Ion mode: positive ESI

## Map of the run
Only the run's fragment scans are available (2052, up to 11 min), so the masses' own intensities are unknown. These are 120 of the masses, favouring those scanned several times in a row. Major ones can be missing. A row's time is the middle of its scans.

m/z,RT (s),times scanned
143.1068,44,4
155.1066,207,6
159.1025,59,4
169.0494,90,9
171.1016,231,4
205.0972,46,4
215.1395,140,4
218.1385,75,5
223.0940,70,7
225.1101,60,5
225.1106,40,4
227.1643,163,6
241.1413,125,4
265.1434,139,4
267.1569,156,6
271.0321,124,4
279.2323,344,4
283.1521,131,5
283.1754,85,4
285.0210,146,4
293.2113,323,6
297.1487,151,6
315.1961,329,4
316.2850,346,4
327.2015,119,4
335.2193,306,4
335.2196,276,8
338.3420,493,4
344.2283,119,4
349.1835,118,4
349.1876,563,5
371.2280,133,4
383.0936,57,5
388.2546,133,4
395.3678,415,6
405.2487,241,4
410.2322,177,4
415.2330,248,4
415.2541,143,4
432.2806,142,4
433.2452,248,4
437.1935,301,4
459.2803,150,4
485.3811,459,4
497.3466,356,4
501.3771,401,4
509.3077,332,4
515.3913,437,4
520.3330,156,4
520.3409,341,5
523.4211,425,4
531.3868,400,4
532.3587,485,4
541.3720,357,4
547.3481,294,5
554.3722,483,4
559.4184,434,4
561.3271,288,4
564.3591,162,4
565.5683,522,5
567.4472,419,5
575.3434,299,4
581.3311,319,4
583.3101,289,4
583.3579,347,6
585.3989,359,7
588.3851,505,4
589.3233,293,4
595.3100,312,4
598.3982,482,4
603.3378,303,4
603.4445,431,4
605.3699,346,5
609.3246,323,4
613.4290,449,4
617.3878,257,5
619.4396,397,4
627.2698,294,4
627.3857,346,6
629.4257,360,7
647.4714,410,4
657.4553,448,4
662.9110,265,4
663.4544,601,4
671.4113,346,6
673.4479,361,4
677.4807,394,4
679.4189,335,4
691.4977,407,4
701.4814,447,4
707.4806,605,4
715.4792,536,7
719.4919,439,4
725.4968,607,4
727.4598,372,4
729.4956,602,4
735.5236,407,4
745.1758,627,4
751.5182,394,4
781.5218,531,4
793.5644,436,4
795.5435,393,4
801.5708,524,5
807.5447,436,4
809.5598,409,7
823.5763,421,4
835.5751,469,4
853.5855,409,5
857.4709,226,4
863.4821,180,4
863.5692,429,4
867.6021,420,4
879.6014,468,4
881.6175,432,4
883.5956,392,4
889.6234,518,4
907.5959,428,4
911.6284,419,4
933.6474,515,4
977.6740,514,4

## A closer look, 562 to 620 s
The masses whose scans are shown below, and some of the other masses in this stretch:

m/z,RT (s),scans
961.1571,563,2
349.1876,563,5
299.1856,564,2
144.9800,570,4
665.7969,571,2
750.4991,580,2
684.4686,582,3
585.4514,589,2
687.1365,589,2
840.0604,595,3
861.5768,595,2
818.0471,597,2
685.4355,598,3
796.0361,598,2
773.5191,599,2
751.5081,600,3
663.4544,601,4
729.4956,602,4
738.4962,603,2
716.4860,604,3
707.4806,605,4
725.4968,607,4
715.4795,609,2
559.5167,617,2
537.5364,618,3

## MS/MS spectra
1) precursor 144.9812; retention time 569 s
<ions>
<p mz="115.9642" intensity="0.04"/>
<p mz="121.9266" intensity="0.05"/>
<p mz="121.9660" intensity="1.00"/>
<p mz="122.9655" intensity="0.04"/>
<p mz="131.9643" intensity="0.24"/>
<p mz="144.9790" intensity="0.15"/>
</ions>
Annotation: Reads as inorganic or metal-containing ion. (p = 0.80)

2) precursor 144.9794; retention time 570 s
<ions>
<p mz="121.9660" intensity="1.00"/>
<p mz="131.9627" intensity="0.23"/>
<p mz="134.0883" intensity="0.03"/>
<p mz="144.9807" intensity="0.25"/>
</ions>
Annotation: Reads as inorganic or metal-containing ion. This scan alone may not settle the call. (p = 0.78)

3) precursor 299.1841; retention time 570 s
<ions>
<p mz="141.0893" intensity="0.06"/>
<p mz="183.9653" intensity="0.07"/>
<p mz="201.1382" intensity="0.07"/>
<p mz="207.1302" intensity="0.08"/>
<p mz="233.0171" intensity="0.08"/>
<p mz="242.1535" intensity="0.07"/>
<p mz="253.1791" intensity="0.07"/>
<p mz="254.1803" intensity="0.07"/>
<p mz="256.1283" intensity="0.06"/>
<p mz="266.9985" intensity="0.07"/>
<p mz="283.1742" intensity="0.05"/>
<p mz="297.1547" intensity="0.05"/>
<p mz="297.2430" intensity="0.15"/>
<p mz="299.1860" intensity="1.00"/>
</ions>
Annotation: Ion formula probably C16H27O5+. This scan alone may not settle the call.

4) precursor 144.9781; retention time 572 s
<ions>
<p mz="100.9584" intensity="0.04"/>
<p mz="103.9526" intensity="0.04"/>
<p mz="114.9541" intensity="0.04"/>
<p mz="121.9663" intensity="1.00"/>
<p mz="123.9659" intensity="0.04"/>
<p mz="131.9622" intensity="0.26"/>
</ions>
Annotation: Reads as inorganic or metal-containing ion. (p = 0.80)

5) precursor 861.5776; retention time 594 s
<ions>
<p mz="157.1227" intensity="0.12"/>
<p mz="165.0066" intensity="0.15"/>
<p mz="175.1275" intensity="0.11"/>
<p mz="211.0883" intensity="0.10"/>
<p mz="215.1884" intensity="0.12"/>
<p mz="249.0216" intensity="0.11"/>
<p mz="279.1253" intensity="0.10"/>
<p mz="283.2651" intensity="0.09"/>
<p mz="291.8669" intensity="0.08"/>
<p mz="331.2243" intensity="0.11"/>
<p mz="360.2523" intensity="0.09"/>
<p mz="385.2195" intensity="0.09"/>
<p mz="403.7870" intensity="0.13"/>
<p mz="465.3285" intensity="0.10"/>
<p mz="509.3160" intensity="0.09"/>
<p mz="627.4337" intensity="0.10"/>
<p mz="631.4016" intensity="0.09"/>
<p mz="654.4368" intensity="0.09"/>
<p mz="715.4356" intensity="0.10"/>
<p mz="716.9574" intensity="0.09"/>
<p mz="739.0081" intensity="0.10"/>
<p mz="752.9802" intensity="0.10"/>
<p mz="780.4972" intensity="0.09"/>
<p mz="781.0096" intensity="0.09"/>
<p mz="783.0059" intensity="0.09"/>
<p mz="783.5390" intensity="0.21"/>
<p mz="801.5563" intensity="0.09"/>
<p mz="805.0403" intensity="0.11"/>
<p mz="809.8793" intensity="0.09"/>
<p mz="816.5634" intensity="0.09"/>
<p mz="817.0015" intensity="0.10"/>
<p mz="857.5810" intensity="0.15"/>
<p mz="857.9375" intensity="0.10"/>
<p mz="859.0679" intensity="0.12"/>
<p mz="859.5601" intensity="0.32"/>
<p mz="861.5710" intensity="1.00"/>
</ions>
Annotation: Losses from the precursor: C2H4O2 to 801.5563. Small ions: 157.1227 C9H17O2+.

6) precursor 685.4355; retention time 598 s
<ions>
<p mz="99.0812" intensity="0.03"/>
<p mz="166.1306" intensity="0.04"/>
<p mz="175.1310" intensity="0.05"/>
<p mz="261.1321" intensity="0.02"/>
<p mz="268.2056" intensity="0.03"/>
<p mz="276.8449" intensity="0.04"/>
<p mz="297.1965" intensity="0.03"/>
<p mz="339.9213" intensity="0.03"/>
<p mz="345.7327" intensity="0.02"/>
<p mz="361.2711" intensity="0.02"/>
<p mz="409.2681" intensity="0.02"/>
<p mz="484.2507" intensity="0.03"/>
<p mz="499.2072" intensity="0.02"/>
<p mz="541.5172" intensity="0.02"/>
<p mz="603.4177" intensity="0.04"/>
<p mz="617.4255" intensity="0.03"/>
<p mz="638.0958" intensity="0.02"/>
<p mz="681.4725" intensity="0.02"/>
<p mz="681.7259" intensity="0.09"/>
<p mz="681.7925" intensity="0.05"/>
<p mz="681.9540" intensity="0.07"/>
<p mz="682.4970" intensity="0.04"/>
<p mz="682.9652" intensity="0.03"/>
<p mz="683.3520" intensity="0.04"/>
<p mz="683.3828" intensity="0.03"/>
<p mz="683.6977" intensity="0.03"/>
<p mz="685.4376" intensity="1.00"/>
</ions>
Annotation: Ion formula probably C42H63NaO4P+. Another ion of the same compound would help confirm this.

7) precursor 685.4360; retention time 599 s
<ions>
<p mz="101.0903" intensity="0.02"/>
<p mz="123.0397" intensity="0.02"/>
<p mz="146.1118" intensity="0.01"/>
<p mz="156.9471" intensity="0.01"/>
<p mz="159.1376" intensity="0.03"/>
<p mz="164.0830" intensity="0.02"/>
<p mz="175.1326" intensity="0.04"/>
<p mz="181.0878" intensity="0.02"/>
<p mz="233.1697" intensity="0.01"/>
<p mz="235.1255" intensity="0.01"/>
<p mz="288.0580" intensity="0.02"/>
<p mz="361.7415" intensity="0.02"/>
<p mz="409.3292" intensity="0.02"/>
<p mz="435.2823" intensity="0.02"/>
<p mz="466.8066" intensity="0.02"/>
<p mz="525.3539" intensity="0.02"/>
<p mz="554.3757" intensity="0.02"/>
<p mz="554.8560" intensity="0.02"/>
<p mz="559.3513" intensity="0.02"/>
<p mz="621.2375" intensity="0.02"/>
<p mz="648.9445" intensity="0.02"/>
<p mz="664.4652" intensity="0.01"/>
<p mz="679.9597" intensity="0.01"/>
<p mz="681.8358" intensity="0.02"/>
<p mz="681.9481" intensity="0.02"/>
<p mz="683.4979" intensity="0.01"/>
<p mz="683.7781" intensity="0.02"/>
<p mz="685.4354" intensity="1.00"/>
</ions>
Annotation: Ion formula C42H63NaO4P+; adduct and structure open. Another ion of the same compound would help confirm this.

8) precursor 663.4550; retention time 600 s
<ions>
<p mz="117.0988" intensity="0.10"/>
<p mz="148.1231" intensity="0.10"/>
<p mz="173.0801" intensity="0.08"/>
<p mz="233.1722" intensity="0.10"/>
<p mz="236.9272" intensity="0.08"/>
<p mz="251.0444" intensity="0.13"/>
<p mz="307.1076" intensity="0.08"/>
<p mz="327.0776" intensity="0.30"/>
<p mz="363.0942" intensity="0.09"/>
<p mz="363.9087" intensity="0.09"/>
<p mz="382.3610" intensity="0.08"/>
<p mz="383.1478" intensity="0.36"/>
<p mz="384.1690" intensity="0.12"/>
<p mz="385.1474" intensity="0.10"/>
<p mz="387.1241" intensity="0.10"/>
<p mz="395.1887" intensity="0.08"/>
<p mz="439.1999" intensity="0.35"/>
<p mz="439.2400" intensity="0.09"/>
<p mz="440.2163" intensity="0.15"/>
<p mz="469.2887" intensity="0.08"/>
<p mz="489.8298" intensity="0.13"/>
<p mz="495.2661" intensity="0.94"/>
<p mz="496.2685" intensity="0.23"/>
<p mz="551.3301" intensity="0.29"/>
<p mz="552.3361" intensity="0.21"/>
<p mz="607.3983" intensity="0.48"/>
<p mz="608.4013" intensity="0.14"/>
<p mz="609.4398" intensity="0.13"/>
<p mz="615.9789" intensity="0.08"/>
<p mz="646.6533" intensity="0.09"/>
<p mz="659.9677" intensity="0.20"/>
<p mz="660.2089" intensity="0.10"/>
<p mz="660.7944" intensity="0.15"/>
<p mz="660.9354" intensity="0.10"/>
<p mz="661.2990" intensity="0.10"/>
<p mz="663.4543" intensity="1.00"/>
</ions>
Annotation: Assigned product ions: 551.3301 C34H48O4P+, 495.2661 C30H40O4P+, 327.0776 C18H16O4P+. Likely formula C42H63O4P ([M+H]+, ion C42H64O4P+).

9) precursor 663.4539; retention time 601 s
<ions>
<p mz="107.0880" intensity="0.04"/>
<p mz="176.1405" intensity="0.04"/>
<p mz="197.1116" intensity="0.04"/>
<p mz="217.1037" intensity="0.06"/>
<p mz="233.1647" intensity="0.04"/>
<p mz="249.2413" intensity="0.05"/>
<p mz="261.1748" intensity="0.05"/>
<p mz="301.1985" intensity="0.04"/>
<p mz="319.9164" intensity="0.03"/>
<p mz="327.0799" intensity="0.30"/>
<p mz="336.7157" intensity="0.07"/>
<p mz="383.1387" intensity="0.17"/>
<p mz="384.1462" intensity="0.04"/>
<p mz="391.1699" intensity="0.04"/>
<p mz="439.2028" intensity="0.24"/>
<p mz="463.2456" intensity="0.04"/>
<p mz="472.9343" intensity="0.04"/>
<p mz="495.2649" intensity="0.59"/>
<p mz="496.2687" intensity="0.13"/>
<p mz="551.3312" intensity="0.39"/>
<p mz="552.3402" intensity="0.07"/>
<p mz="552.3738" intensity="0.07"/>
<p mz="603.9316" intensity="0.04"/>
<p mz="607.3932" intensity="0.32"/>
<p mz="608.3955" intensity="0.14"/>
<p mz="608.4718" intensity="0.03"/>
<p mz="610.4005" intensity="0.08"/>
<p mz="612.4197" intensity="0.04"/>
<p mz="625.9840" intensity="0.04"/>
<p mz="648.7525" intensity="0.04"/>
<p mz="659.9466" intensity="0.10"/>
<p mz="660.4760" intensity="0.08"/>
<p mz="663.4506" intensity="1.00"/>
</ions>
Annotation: Ion formula C42H64O4P+; adduct and structure open. This scan alone may not settle the call.

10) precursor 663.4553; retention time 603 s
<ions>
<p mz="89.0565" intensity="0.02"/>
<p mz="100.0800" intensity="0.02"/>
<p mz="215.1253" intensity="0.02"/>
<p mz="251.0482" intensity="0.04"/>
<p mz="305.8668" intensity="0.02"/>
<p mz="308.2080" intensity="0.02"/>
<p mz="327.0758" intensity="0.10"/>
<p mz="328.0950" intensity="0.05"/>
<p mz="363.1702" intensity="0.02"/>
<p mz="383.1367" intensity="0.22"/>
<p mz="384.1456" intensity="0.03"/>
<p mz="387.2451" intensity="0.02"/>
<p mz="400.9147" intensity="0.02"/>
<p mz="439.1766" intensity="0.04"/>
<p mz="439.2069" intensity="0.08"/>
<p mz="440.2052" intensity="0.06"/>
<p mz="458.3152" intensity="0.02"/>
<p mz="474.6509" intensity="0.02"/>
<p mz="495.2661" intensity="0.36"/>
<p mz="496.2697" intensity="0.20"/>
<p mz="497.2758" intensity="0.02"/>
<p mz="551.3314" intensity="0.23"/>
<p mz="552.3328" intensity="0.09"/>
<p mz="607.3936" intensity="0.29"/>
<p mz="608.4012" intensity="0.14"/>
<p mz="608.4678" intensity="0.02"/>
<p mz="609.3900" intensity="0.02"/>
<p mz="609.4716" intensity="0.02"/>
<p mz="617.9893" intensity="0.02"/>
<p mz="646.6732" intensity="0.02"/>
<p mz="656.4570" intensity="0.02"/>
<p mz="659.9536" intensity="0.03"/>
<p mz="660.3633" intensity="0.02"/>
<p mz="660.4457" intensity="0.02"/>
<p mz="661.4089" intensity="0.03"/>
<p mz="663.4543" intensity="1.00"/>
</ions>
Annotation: Peaks explained: 495.2661 C30H40O4P+, 363.1702 C20H28O4P+. Likely Tris(2,4-di-tert-butylphenyl)phosphate, CC(C)(C)c1ccc(OP(=O)(Oc2ccc(C(C)(C)C)cc2C(C)(C)C)Oc2ccc(C(C)(C)C)cc2C(C)(C)C)c(C(C)(C)C)c1 or a close isomer (C42H63O4P, [M+H]+).

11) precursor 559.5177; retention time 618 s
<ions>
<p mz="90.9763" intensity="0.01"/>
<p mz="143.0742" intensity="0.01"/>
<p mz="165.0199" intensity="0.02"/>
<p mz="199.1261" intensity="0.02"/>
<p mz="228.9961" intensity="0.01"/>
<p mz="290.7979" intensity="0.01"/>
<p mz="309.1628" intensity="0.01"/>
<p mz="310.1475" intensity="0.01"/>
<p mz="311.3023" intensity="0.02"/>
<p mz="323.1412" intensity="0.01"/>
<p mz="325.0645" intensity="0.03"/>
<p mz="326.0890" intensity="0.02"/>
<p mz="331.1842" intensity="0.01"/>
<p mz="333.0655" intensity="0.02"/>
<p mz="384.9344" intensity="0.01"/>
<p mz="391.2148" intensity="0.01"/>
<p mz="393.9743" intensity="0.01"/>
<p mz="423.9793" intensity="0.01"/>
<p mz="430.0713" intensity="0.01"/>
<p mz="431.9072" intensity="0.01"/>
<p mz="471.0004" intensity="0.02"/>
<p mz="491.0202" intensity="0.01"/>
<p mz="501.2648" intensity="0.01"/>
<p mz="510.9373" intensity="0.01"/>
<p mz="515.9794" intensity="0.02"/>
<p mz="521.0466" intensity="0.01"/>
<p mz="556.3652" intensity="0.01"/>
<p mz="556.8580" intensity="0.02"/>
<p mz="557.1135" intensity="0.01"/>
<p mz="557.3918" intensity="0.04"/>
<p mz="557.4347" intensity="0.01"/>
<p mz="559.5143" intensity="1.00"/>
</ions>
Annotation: Ion formula probably C34H68N2NaO2+. Another ion of the same compound would help confirm this.

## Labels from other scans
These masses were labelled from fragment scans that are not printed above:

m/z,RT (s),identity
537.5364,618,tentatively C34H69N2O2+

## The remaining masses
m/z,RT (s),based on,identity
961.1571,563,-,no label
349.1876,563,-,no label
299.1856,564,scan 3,tentatively C16H27O5+
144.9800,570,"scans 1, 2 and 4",probably an inorganic or metal-containing ion
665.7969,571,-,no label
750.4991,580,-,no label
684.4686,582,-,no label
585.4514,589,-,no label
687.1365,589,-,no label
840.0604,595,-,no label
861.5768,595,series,"probably a PEG-type polymer or detergent, one of a series with steps of C2H4O"
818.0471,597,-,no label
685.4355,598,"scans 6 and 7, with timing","probably [M+Na]+ of the molecule that gives 663.4544 (likely Tris(2,4-di-tert-butylphenyl)phosphate or an isomer), usually a lab contaminant"
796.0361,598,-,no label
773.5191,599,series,"probably a PEG-type polymer or detergent, one of a series with steps of C2H4O"
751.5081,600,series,"probably a PEG-type polymer or detergent, one of a series with steps of C2H4O"
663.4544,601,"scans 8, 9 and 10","likely Tris(2,4-di-tert-butylphenyl)phosphate or an isomer, C42H63O4P [M+H]+, usually a lab contaminant"
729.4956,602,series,"probably a PEG-type polymer or detergent, one of a series with steps of C2H4O"
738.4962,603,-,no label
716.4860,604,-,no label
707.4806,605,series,"probably a PEG-type polymer or detergent, one of a series with steps of C2H4O"
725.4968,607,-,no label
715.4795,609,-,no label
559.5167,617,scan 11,tentatively C34H68N2NaO2+

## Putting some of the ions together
- At 601 s, 2 masses probably come from one molecule, likely Tris(2,4-di-tert-butylphenyl)phosphate or an isomer (C42H63O4P), usually a lab contaminant: 663.4544 [M+H]+ and 685.4355 [M+Na]+.